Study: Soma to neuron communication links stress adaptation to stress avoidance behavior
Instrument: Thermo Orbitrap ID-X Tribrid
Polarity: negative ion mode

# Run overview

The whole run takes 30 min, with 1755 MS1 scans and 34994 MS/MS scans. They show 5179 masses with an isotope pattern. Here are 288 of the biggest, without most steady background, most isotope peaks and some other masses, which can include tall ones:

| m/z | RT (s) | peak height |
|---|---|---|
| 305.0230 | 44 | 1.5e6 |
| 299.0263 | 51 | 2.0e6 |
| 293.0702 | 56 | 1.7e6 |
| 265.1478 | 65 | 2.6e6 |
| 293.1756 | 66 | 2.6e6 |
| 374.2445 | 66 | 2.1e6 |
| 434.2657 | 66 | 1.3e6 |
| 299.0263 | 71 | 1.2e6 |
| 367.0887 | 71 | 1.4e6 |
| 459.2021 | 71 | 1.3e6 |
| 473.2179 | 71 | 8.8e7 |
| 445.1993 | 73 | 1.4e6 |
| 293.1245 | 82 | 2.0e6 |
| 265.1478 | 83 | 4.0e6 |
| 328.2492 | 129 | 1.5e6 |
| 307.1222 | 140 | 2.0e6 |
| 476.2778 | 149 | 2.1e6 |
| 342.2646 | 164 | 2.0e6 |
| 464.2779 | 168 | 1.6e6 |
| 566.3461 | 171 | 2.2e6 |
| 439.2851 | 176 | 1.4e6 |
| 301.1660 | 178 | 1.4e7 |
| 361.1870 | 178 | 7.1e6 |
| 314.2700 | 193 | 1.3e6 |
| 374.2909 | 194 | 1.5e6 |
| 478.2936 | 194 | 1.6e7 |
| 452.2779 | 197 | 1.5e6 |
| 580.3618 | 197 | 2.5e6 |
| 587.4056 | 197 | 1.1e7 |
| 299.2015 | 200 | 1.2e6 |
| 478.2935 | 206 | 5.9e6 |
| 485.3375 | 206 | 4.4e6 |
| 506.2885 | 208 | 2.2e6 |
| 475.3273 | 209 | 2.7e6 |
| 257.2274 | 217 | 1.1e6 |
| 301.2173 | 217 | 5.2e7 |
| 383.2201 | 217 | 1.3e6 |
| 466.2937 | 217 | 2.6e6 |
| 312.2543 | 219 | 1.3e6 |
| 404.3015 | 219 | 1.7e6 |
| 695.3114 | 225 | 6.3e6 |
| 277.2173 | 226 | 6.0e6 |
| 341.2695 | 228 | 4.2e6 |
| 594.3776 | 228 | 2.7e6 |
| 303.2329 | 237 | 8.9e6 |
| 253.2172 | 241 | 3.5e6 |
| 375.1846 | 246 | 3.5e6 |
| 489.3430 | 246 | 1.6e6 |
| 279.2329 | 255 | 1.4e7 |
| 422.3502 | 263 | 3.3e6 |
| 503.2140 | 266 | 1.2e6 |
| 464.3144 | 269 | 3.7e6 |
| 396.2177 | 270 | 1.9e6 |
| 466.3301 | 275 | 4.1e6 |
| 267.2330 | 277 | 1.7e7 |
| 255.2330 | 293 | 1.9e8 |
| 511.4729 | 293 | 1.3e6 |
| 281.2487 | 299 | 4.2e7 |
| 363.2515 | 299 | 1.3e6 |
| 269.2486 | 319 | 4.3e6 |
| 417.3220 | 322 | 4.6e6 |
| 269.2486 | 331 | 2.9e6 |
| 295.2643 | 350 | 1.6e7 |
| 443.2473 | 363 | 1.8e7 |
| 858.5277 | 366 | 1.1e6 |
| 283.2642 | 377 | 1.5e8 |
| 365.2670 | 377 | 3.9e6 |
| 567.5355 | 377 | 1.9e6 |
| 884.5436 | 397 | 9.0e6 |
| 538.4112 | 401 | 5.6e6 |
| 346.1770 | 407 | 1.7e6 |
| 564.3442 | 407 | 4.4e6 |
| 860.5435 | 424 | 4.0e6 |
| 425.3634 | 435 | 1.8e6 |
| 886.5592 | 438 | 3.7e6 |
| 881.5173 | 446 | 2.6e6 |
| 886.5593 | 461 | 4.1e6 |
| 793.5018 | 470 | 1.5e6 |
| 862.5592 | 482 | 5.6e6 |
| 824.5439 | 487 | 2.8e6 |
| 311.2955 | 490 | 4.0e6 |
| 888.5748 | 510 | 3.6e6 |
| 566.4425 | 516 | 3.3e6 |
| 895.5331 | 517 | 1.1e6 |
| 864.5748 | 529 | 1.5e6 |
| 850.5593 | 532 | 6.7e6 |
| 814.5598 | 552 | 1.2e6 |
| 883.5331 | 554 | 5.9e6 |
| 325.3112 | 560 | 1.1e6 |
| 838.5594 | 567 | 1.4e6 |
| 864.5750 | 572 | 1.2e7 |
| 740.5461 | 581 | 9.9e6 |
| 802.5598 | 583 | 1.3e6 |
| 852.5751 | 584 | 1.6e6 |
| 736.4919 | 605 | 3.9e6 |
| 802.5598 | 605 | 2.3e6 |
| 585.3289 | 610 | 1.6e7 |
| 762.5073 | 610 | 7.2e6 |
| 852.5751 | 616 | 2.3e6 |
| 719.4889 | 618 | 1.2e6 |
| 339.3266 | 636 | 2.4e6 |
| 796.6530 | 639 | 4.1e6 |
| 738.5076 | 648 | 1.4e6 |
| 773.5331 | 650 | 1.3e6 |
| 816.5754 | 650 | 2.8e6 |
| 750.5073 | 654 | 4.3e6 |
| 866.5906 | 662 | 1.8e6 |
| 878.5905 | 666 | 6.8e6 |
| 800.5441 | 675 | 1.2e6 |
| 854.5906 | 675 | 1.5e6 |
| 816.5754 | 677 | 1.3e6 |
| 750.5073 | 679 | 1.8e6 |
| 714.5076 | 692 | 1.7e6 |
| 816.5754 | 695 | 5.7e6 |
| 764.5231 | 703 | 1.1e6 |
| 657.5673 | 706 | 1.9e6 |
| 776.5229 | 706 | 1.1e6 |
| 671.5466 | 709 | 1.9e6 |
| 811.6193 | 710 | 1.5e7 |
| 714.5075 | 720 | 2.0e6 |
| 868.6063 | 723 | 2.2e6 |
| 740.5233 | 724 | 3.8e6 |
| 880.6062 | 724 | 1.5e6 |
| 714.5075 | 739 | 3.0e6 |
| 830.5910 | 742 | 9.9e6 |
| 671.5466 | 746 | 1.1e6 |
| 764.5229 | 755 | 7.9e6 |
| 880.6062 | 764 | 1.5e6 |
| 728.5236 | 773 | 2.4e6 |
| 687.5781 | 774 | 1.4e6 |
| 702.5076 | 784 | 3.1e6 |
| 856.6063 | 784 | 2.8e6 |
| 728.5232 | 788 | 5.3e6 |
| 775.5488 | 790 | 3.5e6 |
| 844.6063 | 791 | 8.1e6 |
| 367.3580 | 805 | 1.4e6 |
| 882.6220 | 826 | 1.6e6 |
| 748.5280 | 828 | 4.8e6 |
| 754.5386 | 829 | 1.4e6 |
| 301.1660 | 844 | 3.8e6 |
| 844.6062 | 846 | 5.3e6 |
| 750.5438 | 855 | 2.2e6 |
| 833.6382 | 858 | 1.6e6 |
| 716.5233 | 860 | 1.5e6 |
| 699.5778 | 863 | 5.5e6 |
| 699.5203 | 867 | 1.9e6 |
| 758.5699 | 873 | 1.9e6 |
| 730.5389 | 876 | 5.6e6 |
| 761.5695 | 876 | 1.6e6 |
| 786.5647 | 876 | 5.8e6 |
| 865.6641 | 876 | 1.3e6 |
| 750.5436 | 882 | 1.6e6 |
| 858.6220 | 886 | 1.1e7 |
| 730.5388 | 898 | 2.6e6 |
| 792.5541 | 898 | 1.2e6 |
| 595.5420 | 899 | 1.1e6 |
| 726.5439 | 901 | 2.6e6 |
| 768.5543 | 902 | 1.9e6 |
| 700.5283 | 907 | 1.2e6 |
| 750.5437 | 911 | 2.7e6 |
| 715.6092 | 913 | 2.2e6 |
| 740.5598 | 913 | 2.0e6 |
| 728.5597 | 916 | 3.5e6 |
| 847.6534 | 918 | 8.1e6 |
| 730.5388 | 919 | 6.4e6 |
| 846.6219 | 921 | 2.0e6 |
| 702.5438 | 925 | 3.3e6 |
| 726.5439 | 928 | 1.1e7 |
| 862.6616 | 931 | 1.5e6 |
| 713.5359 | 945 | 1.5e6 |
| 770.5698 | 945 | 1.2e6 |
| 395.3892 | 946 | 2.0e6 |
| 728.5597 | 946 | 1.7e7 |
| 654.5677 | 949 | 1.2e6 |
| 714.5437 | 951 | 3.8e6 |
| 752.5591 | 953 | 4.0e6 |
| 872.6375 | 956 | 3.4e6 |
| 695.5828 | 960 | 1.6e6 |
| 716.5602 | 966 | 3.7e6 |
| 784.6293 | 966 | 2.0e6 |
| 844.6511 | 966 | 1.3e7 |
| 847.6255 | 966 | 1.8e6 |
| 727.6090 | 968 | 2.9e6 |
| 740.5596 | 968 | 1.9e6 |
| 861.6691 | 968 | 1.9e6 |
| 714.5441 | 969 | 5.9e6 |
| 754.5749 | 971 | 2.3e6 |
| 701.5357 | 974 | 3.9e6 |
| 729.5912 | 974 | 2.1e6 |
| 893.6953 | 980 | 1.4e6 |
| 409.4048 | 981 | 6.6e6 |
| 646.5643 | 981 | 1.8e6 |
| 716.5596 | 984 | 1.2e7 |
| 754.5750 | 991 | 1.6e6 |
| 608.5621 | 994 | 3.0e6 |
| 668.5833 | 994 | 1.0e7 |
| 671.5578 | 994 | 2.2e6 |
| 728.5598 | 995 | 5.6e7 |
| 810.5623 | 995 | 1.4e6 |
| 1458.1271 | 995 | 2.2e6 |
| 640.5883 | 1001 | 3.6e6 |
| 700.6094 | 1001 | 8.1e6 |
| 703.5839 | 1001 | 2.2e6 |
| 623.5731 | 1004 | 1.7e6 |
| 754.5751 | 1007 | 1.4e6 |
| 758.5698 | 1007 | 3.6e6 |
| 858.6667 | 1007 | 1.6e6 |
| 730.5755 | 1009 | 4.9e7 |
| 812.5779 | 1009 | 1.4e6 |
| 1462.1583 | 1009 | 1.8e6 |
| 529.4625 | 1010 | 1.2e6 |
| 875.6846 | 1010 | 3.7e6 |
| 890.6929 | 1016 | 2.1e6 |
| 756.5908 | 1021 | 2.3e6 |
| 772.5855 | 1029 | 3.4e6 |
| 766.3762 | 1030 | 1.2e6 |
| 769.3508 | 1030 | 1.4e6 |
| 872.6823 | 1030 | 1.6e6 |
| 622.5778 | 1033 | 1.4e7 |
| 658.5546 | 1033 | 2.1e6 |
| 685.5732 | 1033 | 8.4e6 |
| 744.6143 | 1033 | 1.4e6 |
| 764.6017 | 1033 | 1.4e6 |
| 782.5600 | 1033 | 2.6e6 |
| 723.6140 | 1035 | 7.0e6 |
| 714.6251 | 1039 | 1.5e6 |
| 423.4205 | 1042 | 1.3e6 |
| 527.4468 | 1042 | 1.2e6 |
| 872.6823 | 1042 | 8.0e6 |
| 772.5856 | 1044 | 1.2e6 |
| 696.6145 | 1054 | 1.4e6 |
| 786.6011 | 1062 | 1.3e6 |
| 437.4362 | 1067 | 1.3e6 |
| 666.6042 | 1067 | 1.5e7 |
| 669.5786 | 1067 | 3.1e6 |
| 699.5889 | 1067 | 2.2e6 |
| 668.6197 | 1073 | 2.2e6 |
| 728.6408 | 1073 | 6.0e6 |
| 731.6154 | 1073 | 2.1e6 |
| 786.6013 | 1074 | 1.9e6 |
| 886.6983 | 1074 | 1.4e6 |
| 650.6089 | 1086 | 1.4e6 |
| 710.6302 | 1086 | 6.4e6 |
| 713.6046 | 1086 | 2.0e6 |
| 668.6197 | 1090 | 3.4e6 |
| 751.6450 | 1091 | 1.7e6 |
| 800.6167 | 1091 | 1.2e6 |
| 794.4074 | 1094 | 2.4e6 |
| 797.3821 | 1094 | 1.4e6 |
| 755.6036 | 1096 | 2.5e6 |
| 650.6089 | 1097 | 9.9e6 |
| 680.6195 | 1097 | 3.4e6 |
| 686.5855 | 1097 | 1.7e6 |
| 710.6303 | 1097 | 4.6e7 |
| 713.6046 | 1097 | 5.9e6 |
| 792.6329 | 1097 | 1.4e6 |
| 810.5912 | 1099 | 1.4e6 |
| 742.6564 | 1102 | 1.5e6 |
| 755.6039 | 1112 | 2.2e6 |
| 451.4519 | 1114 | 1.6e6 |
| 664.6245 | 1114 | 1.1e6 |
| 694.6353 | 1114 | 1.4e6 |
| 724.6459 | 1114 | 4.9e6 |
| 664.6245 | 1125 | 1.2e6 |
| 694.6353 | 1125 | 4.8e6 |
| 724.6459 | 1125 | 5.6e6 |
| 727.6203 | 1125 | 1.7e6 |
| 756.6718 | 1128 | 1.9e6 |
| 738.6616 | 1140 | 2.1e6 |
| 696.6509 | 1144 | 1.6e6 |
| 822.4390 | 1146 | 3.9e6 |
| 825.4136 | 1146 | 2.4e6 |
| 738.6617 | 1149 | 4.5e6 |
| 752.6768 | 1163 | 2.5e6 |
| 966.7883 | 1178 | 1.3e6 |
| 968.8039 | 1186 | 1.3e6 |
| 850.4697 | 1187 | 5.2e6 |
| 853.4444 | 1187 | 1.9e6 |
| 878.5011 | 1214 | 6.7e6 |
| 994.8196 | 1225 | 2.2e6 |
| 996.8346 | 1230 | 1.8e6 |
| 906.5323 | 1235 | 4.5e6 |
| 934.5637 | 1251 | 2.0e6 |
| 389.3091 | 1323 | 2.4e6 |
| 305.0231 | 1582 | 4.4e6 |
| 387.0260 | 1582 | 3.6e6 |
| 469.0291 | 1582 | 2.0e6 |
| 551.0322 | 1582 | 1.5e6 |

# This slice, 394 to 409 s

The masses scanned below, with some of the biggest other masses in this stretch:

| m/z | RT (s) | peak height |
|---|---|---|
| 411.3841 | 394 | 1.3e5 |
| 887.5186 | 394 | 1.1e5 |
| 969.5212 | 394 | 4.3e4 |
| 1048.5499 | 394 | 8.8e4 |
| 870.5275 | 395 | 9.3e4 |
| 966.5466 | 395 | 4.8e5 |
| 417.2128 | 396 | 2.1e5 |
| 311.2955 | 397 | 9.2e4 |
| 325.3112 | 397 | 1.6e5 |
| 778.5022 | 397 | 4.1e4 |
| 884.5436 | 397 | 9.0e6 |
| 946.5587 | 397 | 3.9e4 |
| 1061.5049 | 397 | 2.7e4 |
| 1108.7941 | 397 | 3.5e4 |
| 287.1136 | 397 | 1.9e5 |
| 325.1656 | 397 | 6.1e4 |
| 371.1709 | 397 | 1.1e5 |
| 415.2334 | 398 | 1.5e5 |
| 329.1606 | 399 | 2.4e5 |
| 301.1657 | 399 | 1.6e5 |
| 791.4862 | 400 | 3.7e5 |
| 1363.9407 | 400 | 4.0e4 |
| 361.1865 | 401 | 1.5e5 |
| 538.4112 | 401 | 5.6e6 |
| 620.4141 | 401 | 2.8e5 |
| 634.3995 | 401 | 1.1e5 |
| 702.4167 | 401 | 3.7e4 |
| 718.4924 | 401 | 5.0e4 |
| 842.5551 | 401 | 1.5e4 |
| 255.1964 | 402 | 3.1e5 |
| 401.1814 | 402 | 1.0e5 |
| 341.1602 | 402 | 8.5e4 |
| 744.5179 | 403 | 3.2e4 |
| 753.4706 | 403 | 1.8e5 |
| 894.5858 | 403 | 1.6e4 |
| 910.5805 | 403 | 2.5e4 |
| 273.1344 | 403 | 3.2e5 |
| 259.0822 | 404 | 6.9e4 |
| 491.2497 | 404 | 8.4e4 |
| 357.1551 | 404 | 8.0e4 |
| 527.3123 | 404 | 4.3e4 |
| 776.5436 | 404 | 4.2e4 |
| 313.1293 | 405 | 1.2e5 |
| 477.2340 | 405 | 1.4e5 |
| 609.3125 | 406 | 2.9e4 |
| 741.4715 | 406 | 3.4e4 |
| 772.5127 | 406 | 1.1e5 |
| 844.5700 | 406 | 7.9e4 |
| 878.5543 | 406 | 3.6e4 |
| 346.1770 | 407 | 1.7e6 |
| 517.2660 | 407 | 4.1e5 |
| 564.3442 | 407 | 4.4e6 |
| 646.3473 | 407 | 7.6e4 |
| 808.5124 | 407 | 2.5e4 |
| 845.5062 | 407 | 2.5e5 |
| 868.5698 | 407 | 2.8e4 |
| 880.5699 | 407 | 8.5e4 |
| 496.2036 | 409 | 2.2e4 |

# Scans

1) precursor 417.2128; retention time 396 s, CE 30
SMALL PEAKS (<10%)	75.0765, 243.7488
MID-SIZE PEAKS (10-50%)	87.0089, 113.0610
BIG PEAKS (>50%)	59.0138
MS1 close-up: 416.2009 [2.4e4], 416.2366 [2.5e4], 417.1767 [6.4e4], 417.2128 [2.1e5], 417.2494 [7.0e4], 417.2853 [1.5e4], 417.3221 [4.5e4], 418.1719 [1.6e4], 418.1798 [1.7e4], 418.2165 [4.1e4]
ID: Ion formula C20H33O9-; adduct and structure open. (p = 0.97).
Annotated peaks:
- 113.0610 C6H9O2-
- 87.0089 C3H3O3-
- 59.0138 C2H3O2-

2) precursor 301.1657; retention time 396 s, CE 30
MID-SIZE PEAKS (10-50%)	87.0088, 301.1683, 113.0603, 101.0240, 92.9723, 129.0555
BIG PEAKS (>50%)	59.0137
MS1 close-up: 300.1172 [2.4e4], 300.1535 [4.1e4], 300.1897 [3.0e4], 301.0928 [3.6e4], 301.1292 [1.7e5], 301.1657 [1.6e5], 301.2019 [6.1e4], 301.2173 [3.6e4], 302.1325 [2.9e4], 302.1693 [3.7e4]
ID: Ion formula C15H25O6-; adduct and structure open. (p = 1.00).
Annotated peaks:
- 301.1683 C15H25O6- (precursor)
- 129.0555 C6H9O3-
- 113.0603 C6H9O2-
- 101.0240 C4H5O3-
- 87.0088 C3H3O3-
- 59.0137 C2H3O2-

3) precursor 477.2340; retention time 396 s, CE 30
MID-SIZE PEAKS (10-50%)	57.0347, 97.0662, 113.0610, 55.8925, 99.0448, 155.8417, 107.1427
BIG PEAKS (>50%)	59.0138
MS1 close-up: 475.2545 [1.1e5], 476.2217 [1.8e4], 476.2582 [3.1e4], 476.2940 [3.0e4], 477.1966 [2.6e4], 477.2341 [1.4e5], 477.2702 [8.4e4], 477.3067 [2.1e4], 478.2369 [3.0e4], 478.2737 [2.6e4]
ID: Best ion formula, uncertain: C22H37O11-. (p = 0.68).
Annotated peaks:
- 113.0610 C6H9O2-
- 99.0448 C5H7O2-
- 97.0662 C6H9O-
- 59.0138 C2H3O2-
- 57.0347 C3H5O-

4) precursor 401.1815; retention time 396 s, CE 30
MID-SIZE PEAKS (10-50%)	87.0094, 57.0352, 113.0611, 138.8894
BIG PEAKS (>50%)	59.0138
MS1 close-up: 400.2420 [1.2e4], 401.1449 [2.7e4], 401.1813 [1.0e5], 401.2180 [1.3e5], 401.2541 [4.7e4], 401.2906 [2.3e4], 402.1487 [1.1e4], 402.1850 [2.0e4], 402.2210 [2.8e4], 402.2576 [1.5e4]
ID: Ion formula C19H29O9-; adduct and structure open. (p = 0.96).
Annotated peaks:
- 113.0611 C6H9O2-
- 87.0094 C3H3O3-
- 59.0138 C2H3O2-
- 57.0352 C3H5O-

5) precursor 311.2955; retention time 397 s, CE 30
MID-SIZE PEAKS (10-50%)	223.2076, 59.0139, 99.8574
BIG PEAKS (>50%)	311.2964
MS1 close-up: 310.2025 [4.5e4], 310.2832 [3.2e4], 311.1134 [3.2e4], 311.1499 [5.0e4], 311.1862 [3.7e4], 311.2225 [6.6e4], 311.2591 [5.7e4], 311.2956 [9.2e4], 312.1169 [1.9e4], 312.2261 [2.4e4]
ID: Ion formula C20H39O2-; adduct and structure open. (p = 1.00).
Annotated peaks:
- 311.2964 C20H39O2- (precursor)
- 223.2076 C15H27O- loss of C5H12O
- 59.0139 C2H3O2-
Possible structures for C20H40O2 [M-H]- (probability):
- Octadecyl acetate, CCCCCCCCCCCCCCCCCCOC(C)=O, p=24%
- not listed, p=76%

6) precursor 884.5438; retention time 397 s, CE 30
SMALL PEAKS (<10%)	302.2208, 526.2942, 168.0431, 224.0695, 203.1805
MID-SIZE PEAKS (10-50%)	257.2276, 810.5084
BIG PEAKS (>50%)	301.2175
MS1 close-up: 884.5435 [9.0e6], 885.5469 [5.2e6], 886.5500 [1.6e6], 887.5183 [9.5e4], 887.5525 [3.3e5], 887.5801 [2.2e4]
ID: [M+CH3COO]- of PC 20:5_20:5, C48H76NO8P (rule-based lipid annotation). Chain lengths come from the fragments; sn-positions and double-bond positions are open.
Annotated peaks:
- 810.5084 C47H73NO8P- loss of C3H6O2
- 526.2942 C27H45NO7P-
- 301.2175 C20H29O2-
- 257.2276 C19H29-
- 168.0431 C4H11NO4P-

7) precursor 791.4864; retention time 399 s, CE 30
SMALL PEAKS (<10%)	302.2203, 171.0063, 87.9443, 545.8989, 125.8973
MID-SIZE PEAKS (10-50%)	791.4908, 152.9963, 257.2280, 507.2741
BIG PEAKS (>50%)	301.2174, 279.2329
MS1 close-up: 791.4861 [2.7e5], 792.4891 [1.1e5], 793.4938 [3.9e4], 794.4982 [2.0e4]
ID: [M-H]- of PG 18:2_20:5, C44H73O10P (rule-based lipid annotation).
Annotated peaks:
- 791.4908 C44H72O10P- (precursor)
- 507.2741 C24H44O9P-
- 301.2174 C20H29O2-
- 279.2329 C18H31O2-
- 257.2280 C19H29-
- 171.0063 C3H8O6P-
- 152.9963 C3H6O5P-

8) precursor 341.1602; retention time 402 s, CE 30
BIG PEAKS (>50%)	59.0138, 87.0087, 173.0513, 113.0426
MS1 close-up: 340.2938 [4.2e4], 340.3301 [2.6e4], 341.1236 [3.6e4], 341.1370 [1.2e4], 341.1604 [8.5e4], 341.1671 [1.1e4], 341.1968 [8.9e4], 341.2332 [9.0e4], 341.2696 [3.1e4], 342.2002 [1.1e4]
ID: Ion formula C17H25O7-; adduct and structure open. (p = 0.91).
Annotated peaks:
- 87.0087 C3H3O3-
- 59.0138 C2H3O2-

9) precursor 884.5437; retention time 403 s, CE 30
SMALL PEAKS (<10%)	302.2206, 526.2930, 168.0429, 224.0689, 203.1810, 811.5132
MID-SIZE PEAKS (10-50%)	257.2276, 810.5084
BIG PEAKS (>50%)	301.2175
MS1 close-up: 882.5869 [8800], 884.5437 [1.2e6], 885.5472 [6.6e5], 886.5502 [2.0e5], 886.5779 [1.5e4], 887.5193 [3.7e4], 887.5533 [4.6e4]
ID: The fragments point to phosphatidylcholine: PC 20:5_20:5, C48H76NO8P, [M+CH3COO]-.
Annotated peaks:
- 810.5084 C47H73NO8P- loss of C3H6O2
- 526.2930 C27H45NO7P-
- 301.2175 C20H29O2-
- 257.2276 C19H29-
- 224.0689 C7H15NO5P-
- 168.0429 C4H11NO4P-

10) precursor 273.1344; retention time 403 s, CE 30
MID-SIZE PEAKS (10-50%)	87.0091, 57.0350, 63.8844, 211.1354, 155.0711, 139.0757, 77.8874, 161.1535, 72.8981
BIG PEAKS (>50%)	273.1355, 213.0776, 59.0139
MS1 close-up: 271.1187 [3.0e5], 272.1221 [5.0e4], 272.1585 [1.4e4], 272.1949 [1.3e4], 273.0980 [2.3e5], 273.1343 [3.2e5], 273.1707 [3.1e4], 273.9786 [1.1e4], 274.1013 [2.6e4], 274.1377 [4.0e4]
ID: Ion formula C13H21O6-; adduct and structure open. (p = 1.00).
Annotated peaks:
- 273.1355 C13H21O6- (precursor)
- 213.0776 C10H13O5- loss of C3H8O
- 155.0711 C8H11O3-
- 139.0757 C8H11O2-
- 87.0091 C3H3O3-
- 59.0139 C2H3O2-
- 57.0350 C3H5O-

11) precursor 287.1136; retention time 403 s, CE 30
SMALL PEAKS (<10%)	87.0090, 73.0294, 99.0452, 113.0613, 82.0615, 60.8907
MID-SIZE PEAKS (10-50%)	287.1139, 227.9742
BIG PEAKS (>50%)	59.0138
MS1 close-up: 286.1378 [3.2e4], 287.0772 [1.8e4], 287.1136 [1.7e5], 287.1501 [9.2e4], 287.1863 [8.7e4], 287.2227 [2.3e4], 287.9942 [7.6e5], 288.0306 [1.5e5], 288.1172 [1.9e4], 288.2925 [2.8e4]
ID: Best ion formula, uncertain: C13H19O7-. (p = 0.56) The spectrum may be mixed.
Annotated peaks:
- 287.1139 C13H19O7- (precursor)
- 113.0613 C6H9O2-
- 99.0452 C5H7O2-
- 87.0090 C3H3O3-
- 73.0294 C3H5O2-
- 59.0138 C2H3O2-

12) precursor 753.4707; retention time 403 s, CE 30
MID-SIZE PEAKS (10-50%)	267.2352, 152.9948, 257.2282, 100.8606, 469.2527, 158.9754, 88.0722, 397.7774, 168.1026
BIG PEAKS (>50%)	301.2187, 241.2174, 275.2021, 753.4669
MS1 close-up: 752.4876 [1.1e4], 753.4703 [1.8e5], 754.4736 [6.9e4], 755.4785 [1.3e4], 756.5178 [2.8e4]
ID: The fragments point to phosphatidylglycerol (or its isomer BMP): PG 15:0_20:5, C41H71O10P, [M-H]-.
Annotated peaks:
- 753.4669 C41H70O10P- (precursor)
- 275.2021 C18H27O2-
- 257.2282 C19H29-
- 241.2174 C15H29O2-

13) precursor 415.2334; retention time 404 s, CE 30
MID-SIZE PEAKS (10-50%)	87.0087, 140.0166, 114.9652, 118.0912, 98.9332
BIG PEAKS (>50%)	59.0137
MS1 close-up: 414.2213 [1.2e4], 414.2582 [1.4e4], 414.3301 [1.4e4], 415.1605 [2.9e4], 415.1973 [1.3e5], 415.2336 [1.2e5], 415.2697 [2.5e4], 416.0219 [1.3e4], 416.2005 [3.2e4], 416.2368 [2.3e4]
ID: Best ion formula, uncertain: C21H35O8-. (p = 0.78) The spectrum may be mixed.
Annotated peaks:
- 87.0087 C3H3O3-
- 59.0137 C2H3O2-

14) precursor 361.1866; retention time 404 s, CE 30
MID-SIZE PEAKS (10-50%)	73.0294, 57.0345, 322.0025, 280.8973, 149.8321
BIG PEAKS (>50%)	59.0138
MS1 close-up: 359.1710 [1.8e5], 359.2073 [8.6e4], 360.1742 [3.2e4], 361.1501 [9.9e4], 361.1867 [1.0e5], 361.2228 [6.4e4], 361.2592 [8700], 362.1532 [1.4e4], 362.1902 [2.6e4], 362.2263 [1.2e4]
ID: Ion formula C17H29O8-; adduct and structure open. (p = 0.99).
Annotated peaks:
- 73.0294 C3H5O2-
- 59.0138 C2H3O2-
- 57.0345 C3H5O-

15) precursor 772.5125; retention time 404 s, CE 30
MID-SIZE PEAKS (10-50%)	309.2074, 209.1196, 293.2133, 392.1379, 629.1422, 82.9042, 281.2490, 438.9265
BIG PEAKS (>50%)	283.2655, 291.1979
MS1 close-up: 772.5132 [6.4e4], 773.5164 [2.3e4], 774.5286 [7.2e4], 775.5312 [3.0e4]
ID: Ion C41H75NO10P-, likely [M-H]- of C41H76NO10P; structure open.

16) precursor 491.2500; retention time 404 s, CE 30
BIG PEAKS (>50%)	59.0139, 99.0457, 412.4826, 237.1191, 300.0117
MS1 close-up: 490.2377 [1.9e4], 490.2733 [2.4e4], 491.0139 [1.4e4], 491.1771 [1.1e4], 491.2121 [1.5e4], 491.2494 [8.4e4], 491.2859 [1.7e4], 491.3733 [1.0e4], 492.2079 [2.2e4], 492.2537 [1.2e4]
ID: Best ion formula, uncertain: C23H39O11-. This ion alone may not settle the call. Some main peaks are unassigned, so the spectrum may be mixed.

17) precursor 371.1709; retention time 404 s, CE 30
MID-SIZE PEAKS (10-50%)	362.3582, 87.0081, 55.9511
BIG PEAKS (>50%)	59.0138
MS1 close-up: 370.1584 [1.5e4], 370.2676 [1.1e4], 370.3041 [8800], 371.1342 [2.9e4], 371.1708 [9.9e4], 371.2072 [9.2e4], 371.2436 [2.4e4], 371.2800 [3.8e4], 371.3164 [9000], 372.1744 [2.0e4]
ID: Ion formula C18H27O8-; adduct and structure open. (p = 0.97).
Annotated peaks:
- 87.0081 C3H3O3-
- 59.0138 C2H3O2-

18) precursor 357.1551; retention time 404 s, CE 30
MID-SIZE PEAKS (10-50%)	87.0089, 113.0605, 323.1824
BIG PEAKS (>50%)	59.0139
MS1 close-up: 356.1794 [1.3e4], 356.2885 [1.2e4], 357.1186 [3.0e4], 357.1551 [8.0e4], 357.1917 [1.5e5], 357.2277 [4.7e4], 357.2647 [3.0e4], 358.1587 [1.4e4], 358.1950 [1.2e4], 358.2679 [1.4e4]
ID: Ion formula C17H25O8-; adduct and structure open. (p = 0.91).
Annotated peaks:
- 113.0605 C6H9O2-
- 87.0089 C3H3O3-
- 59.0139 C2H3O2-

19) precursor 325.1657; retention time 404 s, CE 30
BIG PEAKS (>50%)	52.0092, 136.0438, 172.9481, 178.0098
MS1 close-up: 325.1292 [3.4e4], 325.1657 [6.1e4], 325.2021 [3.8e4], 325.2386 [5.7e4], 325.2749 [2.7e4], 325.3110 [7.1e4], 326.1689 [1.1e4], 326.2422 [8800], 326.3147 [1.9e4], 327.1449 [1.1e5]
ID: Best ion formula, uncertain: C17H25O6-. This ion alone may not settle the call. The spectrum may be mixed.

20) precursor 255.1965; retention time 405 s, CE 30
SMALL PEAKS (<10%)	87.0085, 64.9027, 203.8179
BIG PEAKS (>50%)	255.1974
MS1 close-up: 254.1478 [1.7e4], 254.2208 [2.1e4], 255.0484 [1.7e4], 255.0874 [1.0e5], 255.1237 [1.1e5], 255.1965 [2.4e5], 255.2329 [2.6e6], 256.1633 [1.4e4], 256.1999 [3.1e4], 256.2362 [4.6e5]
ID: Best ion formula, uncertain: C15H27O3-. The spectrum may be mixed.

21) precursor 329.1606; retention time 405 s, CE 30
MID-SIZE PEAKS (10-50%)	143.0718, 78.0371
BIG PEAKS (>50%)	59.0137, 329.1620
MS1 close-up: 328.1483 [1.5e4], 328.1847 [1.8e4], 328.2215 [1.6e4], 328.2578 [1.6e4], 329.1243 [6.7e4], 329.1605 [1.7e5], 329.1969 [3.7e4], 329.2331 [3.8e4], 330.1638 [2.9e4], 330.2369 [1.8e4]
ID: Best ion formula, uncertain: C16H25O7-. (p = 0.85).
Annotated peaks:
- 329.1620 C16H25O7- (precursor)
- 143.0718 C7H11O3-
- 59.0137 C2H3O2-

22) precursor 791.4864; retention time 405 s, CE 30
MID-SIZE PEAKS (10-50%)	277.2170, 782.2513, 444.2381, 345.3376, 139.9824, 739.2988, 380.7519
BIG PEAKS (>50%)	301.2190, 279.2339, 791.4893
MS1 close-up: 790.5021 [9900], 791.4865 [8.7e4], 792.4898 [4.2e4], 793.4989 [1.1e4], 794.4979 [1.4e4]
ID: Ion formula C44H72O10P-; adduct and structure open.

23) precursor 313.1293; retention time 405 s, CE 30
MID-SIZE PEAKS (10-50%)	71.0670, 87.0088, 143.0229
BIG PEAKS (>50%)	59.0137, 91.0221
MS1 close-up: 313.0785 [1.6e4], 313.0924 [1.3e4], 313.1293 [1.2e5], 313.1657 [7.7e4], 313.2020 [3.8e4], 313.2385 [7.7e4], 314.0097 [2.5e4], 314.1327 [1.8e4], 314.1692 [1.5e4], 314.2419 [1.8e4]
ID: Best ion formula, uncertain: C15H21O7-. This scan alone may not settle the call. (p = 0.71) The spectrum may be mixed.
Annotated peaks:
- 87.0088 C3H3O3-
- 59.0137 C2H3O2-

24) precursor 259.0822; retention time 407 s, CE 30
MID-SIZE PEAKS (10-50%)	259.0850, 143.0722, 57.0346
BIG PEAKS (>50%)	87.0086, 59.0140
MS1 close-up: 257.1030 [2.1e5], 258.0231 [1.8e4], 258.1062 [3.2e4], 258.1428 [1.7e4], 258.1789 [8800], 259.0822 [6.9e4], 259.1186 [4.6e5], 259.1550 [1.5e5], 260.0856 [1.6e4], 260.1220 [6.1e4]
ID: Ion formula C11H15O7-; adduct and structure open. (p = 0.99).
Annotated peaks:
- 259.0850 C11H15O7- (precursor)
- 143.0722 C7H11O3-
- 87.0086 C3H3O3-
- 59.0140 C2H3O2-
- 57.0346 C3H5O-

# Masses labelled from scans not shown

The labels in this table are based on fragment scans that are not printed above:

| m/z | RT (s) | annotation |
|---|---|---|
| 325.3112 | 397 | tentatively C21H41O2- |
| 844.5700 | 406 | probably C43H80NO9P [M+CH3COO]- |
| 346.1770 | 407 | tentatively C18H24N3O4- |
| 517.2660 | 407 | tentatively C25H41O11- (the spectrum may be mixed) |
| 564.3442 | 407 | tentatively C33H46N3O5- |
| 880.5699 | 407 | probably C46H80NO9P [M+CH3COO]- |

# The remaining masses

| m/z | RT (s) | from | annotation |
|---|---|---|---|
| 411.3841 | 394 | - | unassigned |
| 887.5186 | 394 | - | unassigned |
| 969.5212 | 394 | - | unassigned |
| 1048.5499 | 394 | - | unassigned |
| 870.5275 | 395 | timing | probably [M+HCOO]- of the molecule that gives 884.5436 (PC 20:5_20:5) |
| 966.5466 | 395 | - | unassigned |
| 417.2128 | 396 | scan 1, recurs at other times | C20H33O9- (perhaps background, or a peak's tail) |
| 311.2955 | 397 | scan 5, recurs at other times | C20H39O2- (perhaps background, or a peak's tail) |
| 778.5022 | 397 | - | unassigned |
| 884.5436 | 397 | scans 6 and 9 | PC 20:5_20:5, C48H76NO8P [M+CH3COO]- |
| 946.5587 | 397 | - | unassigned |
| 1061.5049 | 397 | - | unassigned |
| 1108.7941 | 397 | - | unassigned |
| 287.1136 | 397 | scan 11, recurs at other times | tentatively C13H19O7- (the spectrum may be mixed) (perhaps background, or a peak's tail) |
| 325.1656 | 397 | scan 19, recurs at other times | tentatively C17H25O6- (the spectrum may be mixed) (perhaps background, or a peak's tail) |
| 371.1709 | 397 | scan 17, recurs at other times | C18H27O8- (perhaps background, or a peak's tail) |
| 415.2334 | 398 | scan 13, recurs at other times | tentatively C21H35O8- (the spectrum may be mixed) (perhaps background, or a peak's tail) |
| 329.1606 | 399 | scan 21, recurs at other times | tentatively C16H25O7- (perhaps background, or a peak's tail) |
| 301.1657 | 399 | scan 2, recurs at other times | C15H25O6- (perhaps background, or a peak's tail) |
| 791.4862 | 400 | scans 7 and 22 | PG 18:2_20:5 or its isomer BMP, C44H73O10P [M-H]- |
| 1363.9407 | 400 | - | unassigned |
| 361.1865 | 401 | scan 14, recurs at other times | C17H29O8- (perhaps background, or a peak's tail) |
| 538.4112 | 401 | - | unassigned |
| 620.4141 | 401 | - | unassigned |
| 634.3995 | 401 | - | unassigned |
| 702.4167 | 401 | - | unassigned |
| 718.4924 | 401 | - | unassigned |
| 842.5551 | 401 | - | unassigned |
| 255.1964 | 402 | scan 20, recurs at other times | tentatively C15H27O3- (the spectrum may be mixed) (perhaps background, or a peak's tail) |
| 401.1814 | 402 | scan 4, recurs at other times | C19H29O9- (perhaps background, or a peak's tail) |
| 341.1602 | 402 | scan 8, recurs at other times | C17H25O7- (perhaps background, or a peak's tail) |
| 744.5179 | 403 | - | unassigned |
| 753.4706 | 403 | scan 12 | PG 15:0_20:5 or its isomer BMP, C41H71O10P [M-H]- |
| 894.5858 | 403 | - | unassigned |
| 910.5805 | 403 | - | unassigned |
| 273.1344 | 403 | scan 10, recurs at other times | C13H21O6- (perhaps background, or a peak's tail) |
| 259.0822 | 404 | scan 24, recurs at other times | C11H15O7- (perhaps background, or a peak's tail) |
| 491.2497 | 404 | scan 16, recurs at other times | tentatively C23H39O11- (the spectrum may be mixed) (perhaps background, or a peak's tail) |
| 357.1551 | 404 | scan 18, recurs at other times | C17H25O8- (perhaps background, or a peak's tail) |
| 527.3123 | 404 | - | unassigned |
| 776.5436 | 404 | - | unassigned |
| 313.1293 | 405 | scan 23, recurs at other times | tentatively C15H21O7- (the spectrum may be mixed) (perhaps background, or a peak's tail) |
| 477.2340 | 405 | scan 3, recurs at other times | tentatively C22H37O11- (perhaps background, or a peak's tail) |
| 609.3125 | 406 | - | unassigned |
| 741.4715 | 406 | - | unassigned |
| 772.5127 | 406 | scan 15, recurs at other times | probably C41H76NO10P [M-H]- (perhaps background, or a peak's tail) |
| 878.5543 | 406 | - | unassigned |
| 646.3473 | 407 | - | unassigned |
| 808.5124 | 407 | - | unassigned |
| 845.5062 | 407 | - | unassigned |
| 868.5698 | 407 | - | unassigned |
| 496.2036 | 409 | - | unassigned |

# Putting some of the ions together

- At 397 s, 2 masses probably come from one molecule, PC 20:5_20:5 (C48H76NO8P): 884.5436 [M+CH3COO]- and 870.5275 [M+HCOO]-.